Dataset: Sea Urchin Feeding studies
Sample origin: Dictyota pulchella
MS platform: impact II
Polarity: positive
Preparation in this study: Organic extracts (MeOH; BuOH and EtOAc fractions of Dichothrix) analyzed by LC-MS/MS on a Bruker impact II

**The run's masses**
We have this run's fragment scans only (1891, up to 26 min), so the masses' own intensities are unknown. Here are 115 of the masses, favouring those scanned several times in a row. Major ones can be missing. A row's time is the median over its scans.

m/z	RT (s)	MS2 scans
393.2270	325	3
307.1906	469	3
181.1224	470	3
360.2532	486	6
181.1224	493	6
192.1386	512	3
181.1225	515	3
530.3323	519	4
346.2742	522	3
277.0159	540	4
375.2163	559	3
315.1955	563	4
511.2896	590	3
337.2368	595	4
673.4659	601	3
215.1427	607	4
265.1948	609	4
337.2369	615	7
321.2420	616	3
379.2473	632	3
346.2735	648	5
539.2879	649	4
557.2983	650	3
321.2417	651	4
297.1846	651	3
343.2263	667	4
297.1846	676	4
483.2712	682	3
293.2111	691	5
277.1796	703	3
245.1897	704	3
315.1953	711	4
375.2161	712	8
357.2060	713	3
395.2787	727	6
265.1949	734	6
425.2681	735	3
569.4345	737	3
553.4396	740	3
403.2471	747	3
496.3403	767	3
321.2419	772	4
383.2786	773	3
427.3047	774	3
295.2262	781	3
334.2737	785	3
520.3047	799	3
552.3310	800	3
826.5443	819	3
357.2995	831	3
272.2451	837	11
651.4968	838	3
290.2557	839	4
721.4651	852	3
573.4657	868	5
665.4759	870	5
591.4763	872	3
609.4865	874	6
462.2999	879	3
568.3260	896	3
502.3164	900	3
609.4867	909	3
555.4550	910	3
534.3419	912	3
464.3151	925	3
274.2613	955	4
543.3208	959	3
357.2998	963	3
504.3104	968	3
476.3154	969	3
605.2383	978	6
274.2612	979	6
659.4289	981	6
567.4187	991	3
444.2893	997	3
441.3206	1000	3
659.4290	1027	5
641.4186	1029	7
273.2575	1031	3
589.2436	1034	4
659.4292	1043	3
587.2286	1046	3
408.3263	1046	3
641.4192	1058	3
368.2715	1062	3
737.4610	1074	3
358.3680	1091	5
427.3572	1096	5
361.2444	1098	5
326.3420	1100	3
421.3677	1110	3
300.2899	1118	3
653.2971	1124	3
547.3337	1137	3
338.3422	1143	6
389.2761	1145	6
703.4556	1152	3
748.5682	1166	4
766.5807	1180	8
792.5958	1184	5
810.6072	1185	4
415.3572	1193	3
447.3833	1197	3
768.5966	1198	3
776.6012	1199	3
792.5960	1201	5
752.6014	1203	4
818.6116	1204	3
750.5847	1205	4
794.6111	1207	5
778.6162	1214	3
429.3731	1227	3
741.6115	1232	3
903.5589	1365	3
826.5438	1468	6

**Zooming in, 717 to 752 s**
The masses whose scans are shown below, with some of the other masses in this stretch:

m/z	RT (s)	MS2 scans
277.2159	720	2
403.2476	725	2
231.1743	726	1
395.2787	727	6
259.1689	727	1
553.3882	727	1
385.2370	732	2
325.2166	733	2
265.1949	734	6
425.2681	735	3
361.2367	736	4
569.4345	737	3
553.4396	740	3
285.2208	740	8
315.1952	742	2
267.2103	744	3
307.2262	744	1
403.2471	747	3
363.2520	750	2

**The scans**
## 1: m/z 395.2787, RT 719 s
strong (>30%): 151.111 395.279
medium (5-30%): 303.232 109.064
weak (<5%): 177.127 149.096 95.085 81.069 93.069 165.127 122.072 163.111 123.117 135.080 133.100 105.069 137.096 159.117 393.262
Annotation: Best ion formula, uncertain: C23H39O5+. (p = 0.88). Likely class: Fatty Acyls.
Assigned peaks: 109.064 = C7H9O+; 149.096 = C10H13O+; 151.111 = C10H15O+; 177.127 = C12H17O+; 303.232 = C20H31O2+ loss of C3H8O3; 395.279 = C23H39O5+ (precursor)

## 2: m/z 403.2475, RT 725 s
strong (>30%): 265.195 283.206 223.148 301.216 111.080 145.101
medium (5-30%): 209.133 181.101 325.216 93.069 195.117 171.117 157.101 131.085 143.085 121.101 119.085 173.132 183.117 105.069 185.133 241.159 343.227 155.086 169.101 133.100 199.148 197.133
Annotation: Level 3: related to the [M+H]+ ion of a known compound, CC(=O)OC1CCC2(C)C(=CCC3C2CCC2(C)C3CC3OC32C(C)OC(C)=O)C1, with -CH2 (-14.0157 Da). That gives C24H34O5 ([M+H]+). The scaffold is a hypothesis.
Assigned peaks: 93.069 = C7H9+; 105.069 = C8H9+; 119.085 = C9H11+; 143.085 = C11H11+; 155.086 = C12H11+; 181.101 = C14H13+; 195.117 = C15H15+; 199.148 = C15H19+; 209.133 = C16H17+; 223.148 = C17H19+; 265.195 = C20H25+; 283.206 = C20H27O+; 325.216 = C22H29O2+ loss of C2H6O3; 343.227 = C22H31O3+ loss of C2H4O2

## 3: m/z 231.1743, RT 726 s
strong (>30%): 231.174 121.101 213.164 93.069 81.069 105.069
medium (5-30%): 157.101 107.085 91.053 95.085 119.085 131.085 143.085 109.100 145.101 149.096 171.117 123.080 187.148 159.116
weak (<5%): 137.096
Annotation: Ion formula C16H23O+; adduct and structure open. (p = 1.00).
Assigned peaks: 81.069 = C6H9+; 91.053 = C7H7+; 93.069 = C7H9+; 95.085 = C7H11+; 105.069 = C8H9+; 107.085 = C8H11+; 109.100 = C8H13+; 119.085 = C9H11+; 123.080 = C8H11O+; 137.096 = C9H13O+ loss of C7H10; 143.085 = C11H11+ loss of C5H12O; 149.096 = C10H13O+ loss of C6H10; 187.148 = C14H19+ loss of C2H4O; 213.164 = C16H21+ loss of H2O; 231.174 = C16H23O+ (precursor)

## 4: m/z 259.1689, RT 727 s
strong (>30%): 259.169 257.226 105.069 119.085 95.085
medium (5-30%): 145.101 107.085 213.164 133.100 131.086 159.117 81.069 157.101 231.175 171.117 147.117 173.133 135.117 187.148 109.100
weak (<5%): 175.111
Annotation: Ion formula C17H23O2+; adduct and structure open. (p = 0.94).
Assigned peaks: 95.085 = C7H11+; 105.069 = C8H9+; 107.085 = C8H11+; 109.100 = C8H13+; 119.085 = C9H11+; 175.111 = C12H15O+ loss of C5H8O; 187.148 = C14H19+ loss of C3H4O2; 213.164 = C16H21+ loss of CH2O2; 259.169 = C17H23O2+ (precursor)

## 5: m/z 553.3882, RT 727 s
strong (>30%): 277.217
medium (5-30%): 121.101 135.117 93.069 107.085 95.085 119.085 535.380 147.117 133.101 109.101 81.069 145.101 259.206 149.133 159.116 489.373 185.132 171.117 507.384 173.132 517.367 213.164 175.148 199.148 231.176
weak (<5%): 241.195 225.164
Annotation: Ion formula C35H53O5+; adduct and structure open. (p = 0.99).
Assigned peaks: 81.069 = C6H9+; 93.069 = C7H9+; 95.085 = C7H11+; 107.085 = C8H11+; 109.101 = C8H13+; 119.085 = C9H11+; 149.133 = C11H17+; 175.148 = C13H19+; 199.148 = C15H19+; 225.164 = C17H21+; 241.195 = C18H25+; 259.206 = C18H27O+; 277.217 = C18H29O2+; 489.373 = C34H49O2+ loss of CH2O2 + H2O; 507.384 = C34H51O3+ loss of CH2O2; 517.367 = C35H49O3+ loss of 2 H2O

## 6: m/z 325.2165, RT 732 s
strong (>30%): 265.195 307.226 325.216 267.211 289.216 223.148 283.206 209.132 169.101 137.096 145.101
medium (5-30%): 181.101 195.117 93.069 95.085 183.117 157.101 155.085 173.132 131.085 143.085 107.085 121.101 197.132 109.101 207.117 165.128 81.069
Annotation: Ion formula C22H29O2+; adduct and structure open. (p = 0.98).
Assigned peaks: 81.069 = C6H9+; 93.069 = C7H9+; 95.085 = C7H11+; 107.085 = C8H11+; 109.101 = C8H13+; 137.096 = C9H13O+; 143.085 = C11H11+; 155.085 = C12H11+; 165.128 = C11H17O+; 181.101 = C14H13+; 195.117 = C15H15+; 207.117 = C16H15+; 209.132 = C16H17+; 223.148 = C17H19+; 265.195 = C20H25+ loss of C2H4O2; 267.211 = C20H27+ loss of C2H2O2; 283.206 = C20H27O+ loss of C2H2O; 325.216 = C22H29O2+ (precursor)

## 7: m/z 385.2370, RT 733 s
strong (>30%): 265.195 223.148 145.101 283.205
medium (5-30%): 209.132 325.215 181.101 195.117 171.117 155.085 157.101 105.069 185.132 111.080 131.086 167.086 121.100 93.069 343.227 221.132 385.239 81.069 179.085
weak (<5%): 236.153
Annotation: Ion formula C24H33O4+; adduct and structure open. (p = 0.99). Likely class: Prenol lipids.
Assigned peaks: 81.069 = C6H9+; 93.069 = C7H9+; 105.069 = C8H9+; 111.080 = C7H11O+; 155.085 = C12H11+; 167.086 = C13H11+; 179.085 = C14H11+; 181.101 = C14H13+; 195.117 = C15H15+; 209.132 = C16H17+; 221.132 = C17H17+; 223.148 = C17H19+; 265.195 = C20H25+; 283.205 = C20H27O+; 325.215 = C22H29O2+ loss of C2H4O2; 343.227 = C22H31O3+ loss of C2H2O; 385.239 = C24H33O4+ (precursor)

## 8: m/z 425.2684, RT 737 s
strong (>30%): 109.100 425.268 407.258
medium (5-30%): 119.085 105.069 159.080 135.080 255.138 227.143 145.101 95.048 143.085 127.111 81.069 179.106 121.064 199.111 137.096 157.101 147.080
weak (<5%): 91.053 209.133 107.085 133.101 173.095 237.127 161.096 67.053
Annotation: Ion formula C27H37O4+; adduct and structure open. (p = 1.00). Likely class: Prenol lipids.
Assigned peaks: 91.053 = C7H7+; 95.048 = C6H7O+; 105.069 = C8H9+; 107.085 = C8H11+; 109.100 = C8H13+; 119.085 = C9H11+; 121.064 = C8H9O+; 127.111 = C8H15O+; 135.080 = C9H11O+; 137.096 = C9H13O+; 143.085 = C11H11+; 147.080 = C10H11O+; 159.080 = C11H11O+; 173.095 = C12H13O+; 179.106 = C11H15O2+; 199.111 = C14H15O+; 209.133 = C16H17+; 227.143 = C16H19O+; 237.127 = C17H17O+; 255.138 = C17H19O2+; 407.258 = C27H35O3+ loss of H2O; 425.268 = C27H37O4+ (precursor)

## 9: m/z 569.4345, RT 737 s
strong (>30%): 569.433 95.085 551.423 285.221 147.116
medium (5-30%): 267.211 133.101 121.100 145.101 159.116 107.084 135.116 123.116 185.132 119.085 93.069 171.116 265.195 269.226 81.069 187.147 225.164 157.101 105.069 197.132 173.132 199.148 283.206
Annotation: Ion formula C40H57O2+; adduct and structure open. (p = 0.98). Likely class: Prenol lipids.
Assigned peaks: 81.069 = C6H9+; 93.069 = C7H9+; 95.085 = C7H11+; 105.069 = C8H9+; 107.084 = C8H11+; 119.085 = C9H11+; 123.116 = C9H15+; 187.147 = C14H19+; 199.148 = C15H19+; 225.164 = C17H21+; 265.195 = C20H25+; 267.211 = C20H27+; 269.226 = C20H29+; 283.206 = C20H27O+; 285.221 = C20H29O+; 551.423 = C40H55O+ loss of H2O; 569.433 = C40H57O2+ (precursor)

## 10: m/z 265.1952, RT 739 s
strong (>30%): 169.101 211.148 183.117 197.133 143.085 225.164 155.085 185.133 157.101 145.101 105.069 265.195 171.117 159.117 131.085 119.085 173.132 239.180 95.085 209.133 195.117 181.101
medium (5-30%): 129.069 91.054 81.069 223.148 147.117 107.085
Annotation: Ion formula C20H25+; adduct and structure open. (p = 1.00).
Assigned peaks: 81.069 = C6H9+; 91.054 = C7H7+; 95.085 = C7H11+; 105.069 = C8H9+; 107.085 = C8H11+; 119.085 = C9H11+; 129.069 = C10H9+; 143.085 = C11H11+; 155.085 = C12H11+; 181.101 = C14H13+ loss of C6H12; 195.117 = C15H15+ loss of C5H10; 209.133 = C16H17+ loss of C4H8; 223.148 = C17H19+ loss of C3H6; 225.164 = C17H21+ loss of C3H4; 239.180 = C18H23+ loss of C2H2; 265.195 = C20H25+ (precursor)

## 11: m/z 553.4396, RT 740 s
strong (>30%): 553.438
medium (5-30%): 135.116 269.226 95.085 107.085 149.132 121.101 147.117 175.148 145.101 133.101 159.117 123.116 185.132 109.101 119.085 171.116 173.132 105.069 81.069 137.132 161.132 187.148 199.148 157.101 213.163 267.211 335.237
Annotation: Likely formula C40H56O ([M+H]+, ion C40H57O+). (p = 0.71). Likely class: Prenol lipids.
Assigned peaks: 81.069 = C6H9+; 95.085 = C7H11+; 105.069 = C8H9+; 107.085 = C8H11+; 109.101 = C8H13+; 119.085 = C9H11+; 123.116 = C9H15+; 137.132 = C10H17+; 149.132 = C11H17+; 161.132 = C12H17+; 175.148 = C13H19+; 187.148 = C14H19+; 199.148 = C15H19+; 213.163 = C16H21+; 267.211 = C20H27+; 269.226 = C20H29+; 335.237 = C24H31O+; 553.438 = C40H57O+ (precursor)
Structure candidates for C40H56O [M+H]+, most likely first: beta-Cryptoxanthin, CC(C=CC=C(C)C=CC1=C(C)CCCC1(C)C)=CC=CC=C(C)C=CC=C(C)C=CC1=C(C)CC(O)CC1(C)C 0.12; Mutatochrome, CC(C=CC=C(C)C=CC1=C(C)CCCC1(C)C)=CC=CC=C(C)C=CC=C(C)C1C=C2C(C)(C)CCCC2(C)O1 0.03; Rubixanthin, CC(C)=CCCC(C)=CC=CC(C)=CC=CC(C)=CC=CC=C(C)C=CC=C(C)C=CC1=C(C)CC(O)CC1(C)C 0.03; something else 0.82

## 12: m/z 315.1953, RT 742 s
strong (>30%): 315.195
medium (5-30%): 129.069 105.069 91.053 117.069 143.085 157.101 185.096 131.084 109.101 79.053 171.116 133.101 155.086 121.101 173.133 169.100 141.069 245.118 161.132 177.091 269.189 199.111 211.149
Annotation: Ion formula C20H27O3+; adduct and structure open. (p = 1.00).
Assigned peaks: 79.053 = C6H7+; 91.053 = C7H7+; 105.069 = C8H9+; 109.101 = C8H13+; 117.069 = C9H9+; 129.069 = C10H9+; 141.069 = C11H9+; 143.085 = C11H11+; 161.132 = C12H17+; 177.091 = C11H13O2+; 185.096 = C13H13O+; 199.111 = C14H15O+; 245.118 = C15H17O3+ loss of C5H10; 269.189 = C19H25O+ loss of CH2O2; 315.195 = C20H27O3+ (precursor)

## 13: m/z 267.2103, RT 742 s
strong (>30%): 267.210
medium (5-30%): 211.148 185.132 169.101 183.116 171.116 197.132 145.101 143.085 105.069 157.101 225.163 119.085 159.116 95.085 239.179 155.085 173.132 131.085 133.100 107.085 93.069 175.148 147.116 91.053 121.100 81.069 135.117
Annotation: Ion formula C20H27+; adduct and structure open. (p = 1.00).
Assigned peaks: 81.069 = C6H9+; 91.053 = C7H7+; 93.069 = C7H9+; 95.085 = C7H11+; 105.069 = C8H9+; 107.085 = C8H11+; 119.085 = C9H11+; 143.085 = C11H11+; 155.085 = C12H11+; 175.148 = C13H19+ loss of C7H8; 225.163 = C17H21+ loss of C3H6; 239.179 = C18H23+ loss of C2H4; 267.210 = C20H27+ (precursor)

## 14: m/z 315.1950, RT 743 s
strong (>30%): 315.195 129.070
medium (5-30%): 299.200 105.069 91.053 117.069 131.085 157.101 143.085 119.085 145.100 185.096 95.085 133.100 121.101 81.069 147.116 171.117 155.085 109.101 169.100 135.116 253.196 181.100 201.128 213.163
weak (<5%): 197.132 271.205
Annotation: Ion formula C20H27O3+; adduct and structure open. (p = 1.00).
Assigned peaks: 81.069 = C6H9+; 91.053 = C7H7+; 95.085 = C7H11+; 105.069 = C8H9+; 109.101 = C8H13+; 117.069 = C9H9+; 119.085 = C9H11+; 129.070 = C10H9+; 143.085 = C11H11+; 155.085 = C12H11+; 181.100 = C14H13+; 185.096 = C13H13O+; 213.163 = C16H21+; 271.205 = C19H27O+ loss of CO2; 315.195 = C20H27O3+ (precursor)

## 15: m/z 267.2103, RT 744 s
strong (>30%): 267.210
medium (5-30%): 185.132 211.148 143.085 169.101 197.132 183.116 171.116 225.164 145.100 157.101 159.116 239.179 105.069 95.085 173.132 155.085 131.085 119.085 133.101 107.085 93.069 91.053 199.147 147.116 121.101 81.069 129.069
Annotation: Ion formula C20H27+; adduct and structure open. (p = 1.00).
Assigned peaks: 81.069 = C6H9+; 91.053 = C7H7+; 93.069 = C7H9+; 95.085 = C7H11+; 105.069 = C8H9+; 107.085 = C8H11+; 119.085 = C9H11+; 129.069 = C10H9+; 143.085 = C11H11+; 155.085 = C12H11+; 199.147 = C15H19+ loss of C5H8; 225.164 = C17H21+ loss of C3H6; 239.179 = C18H23+ loss of C2H4; 267.210 = C20H27+ (precursor)

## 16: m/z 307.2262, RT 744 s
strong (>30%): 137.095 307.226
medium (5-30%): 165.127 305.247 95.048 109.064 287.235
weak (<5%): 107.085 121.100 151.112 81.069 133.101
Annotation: Ion formula C19H31O3+; adduct and structure open. (p = 0.90).
Assigned peaks: 95.048 = C6H7O+; 107.085 = C8H11+; 109.064 = C7H9O+; 137.095 = C9H13O+; 165.127 = C11H17O+; 307.226 = C19H31O3+ (precursor)
Structure candidates for C19H30O3 [M+H]+, most likely first: CCCc1cc(C)c(C=CCCCCCCCCC(=O)O)o1 (in silico) 0.14; methyl (E)-9-[(1E,3Z,6Z)-nona-1,3,6-trienoxy]non-8-enoate, CCC=CCC=CC=COC=CCCCCCCC(=O)OC 0.05; something else 0.81

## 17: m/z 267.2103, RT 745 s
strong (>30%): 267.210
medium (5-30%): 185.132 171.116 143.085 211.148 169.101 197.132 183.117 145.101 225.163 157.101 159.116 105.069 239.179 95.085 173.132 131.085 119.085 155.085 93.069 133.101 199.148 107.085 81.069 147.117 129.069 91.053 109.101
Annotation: Ion formula C20H27+; adduct and structure open. (p = 1.00).
Assigned peaks: 81.069 = C6H9+; 91.053 = C7H7+; 93.069 = C7H9+; 95.085 = C7H11+; 105.069 = C8H9+; 107.085 = C8H11+; 109.101 = C8H13+; 119.085 = C9H11+; 129.069 = C10H9+; 143.085 = C11H11+; 155.085 = C12H11+; 199.148 = C15H19+ loss of C5H8; 225.163 = C17H21+ loss of C3H6; 239.179 = C18H23+ loss of C2H4; 267.210 = C20H27+ (precursor)

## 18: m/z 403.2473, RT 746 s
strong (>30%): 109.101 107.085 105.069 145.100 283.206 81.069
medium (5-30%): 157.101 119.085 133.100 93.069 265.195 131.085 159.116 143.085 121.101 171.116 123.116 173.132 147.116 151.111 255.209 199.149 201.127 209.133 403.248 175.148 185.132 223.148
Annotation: Likely formula C24H34O5 ([M+H]+, ion C24H35O5+). (p = 0.84).
Assigned peaks: 81.069 = C6H9+; 93.069 = C7H9+; 105.069 = C8H9+; 107.085 = C8H11+; 109.101 = C8H13+; 119.085 = C9H11+; 123.116 = C9H15+; 143.085 = C11H11+; 151.111 = C10H15O+; 175.148 = C13H19+; 199.149 = C15H19+; 201.127 = C14H17O+; 209.133 = C16H17+; 223.148 = C17H19+; 255.209 = C19H27+; 265.195 = C20H25+; 283.206 = C20H27O+; 403.248 = C24H35O5+ (precursor)

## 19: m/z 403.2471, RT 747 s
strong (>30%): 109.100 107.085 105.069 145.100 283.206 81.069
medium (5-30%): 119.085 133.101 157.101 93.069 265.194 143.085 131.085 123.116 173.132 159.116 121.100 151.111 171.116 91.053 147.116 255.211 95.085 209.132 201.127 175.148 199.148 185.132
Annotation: Likely formula C24H34O5 ([M+H]+, ion C24H35O5+). (p = 0.84).
Assigned peaks: 81.069 = C6H9+; 91.053 = C7H7+; 93.069 = C7H9+; 95.085 = C7H11+; 105.069 = C8H9+; 107.085 = C8H11+; 109.100 = C8H13+; 119.085 = C9H11+; 123.116 = C9H15+; 143.085 = C11H11+; 151.111 = C10H15O+; 175.148 = C13H19+; 199.148 = C15H19+; 201.127 = C14H17O+; 209.132 = C16H17+; 255.211 = C19H27+; 265.194 = C20H25+; 283.206 = C20H27O+

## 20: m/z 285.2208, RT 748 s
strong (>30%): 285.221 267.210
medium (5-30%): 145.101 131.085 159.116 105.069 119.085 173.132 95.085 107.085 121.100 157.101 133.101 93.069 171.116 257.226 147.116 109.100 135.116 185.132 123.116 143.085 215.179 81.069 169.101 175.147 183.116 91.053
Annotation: Ion formula C20H29O+; adduct and structure open. (p = 1.00).
Assigned peaks: 81.069 = C6H9+; 91.053 = C7H7+; 93.069 = C7H9+; 95.085 = C7H11+; 105.069 = C8H9+; 107.085 = C8H11+; 109.100 = C8H13+; 119.085 = C9H11+; 123.116 = C9H15+; 143.085 = C11H11+; 175.147 = C13H19+; 215.179 = C16H23+ loss of C4H6O; 257.226 = C19H29+ loss of CO; 267.210 = C20H27+ loss of H2O; 285.221 = C20H29O+ (precursor)

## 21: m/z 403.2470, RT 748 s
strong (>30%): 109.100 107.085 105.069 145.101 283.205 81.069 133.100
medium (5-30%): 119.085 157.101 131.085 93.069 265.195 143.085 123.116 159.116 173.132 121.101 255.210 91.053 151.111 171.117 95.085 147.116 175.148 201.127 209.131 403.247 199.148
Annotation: Likely formula C24H34O5 ([M+H]+, ion C24H35O5+). (p = 0.84).
Assigned peaks: 81.069 = C6H9+; 91.053 = C7H7+; 93.069 = C7H9+; 95.085 = C7H11+; 105.069 = C8H9+; 107.085 = C8H11+; 109.100 = C8H13+; 119.085 = C9H11+; 123.116 = C9H15+; 143.085 = C11H11+; 151.111 = C10H15O+; 175.148 = C13H19+; 199.148 = C15H19+; 201.127 = C14H17O+; 209.131 = C16H17+; 255.210 = C19H27+; 265.195 = C20H25+; 283.205 = C20H27O+; 403.247 = C24H35O5+ (precursor)

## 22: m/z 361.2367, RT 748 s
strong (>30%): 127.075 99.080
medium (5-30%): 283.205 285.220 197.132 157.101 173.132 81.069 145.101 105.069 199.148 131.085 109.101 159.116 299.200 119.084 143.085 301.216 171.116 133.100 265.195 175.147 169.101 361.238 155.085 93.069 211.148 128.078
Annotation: Ion formula C22H33O4+; adduct and structure open. (p = 0.97).
Assigned peaks: 81.069 = C6H9+; 93.069 = C7H9+; 99.080 = C6H11O+; 105.069 = C8H9+; 109.101 = C8H13+; 119.084 = C9H11+; 127.075 = C7H11O2+; 143.085 = C11H11+; 155.085 = C12H11+; 175.147 = C13H19+; 199.148 = C15H19+; 265.195 = C20H25+; 283.205 = C20H27O+ loss of C2H6O3; 285.220 = C20H29O+ loss of C2H4O3; 299.200 = C20H27O2+ loss of C2H6O2; 301.216 = C20H29O2+ loss of C2H4O2; 361.238 = C22H33O4+ (precursor)

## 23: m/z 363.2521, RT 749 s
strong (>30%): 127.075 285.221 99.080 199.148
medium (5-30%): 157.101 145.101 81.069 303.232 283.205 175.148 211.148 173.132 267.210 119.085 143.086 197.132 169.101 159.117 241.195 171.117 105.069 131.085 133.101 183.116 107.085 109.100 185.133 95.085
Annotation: Ion formula C22H35O4+; adduct and structure open. (p = 0.98).
Assigned peaks: 81.069 = C6H9+; 95.085 = C7H11+; 99.080 = C6H11O+; 105.069 = C8H9+; 107.085 = C8H11+; 109.100 = C8H13+; 119.085 = C9H11+; 127.075 = C7H11O2+; 143.086 = C11H11+; 175.148 = C13H19+; 199.148 = C15H19+; 241.195 = C18H25+; 267.210 = C20H27+; 283.205 = C20H27O+; 285.221 = C20H29O+ loss of C2H6O3; 303.232 = C20H31O2+ loss of C2H4O2

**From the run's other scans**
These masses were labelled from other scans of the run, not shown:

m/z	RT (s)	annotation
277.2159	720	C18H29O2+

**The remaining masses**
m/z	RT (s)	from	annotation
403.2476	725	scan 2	probably C24H34O5 [M+H]+
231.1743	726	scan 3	C16H23O+
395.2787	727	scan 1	tentatively C23H39O5+
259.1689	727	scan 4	C17H23O2+
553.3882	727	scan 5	C35H53O5+
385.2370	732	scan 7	C24H33O4+
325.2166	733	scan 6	C22H29O2+
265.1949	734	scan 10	C20H25+
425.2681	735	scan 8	C27H37O4+
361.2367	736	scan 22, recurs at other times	C22H33O4+ (perhaps background, or a peak's tail)
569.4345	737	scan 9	C40H57O2+
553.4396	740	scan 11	probably C40H56O [M+H]+
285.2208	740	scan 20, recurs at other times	C20H29O+ (perhaps background, or a peak's tail)
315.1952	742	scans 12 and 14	C20H27O3+
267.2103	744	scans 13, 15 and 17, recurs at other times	C20H27+ (perhaps background, or a peak's tail)
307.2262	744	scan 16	C19H31O3+
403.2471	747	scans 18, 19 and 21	probably C24H34O5 [M+H]+
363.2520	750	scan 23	C22H35O4+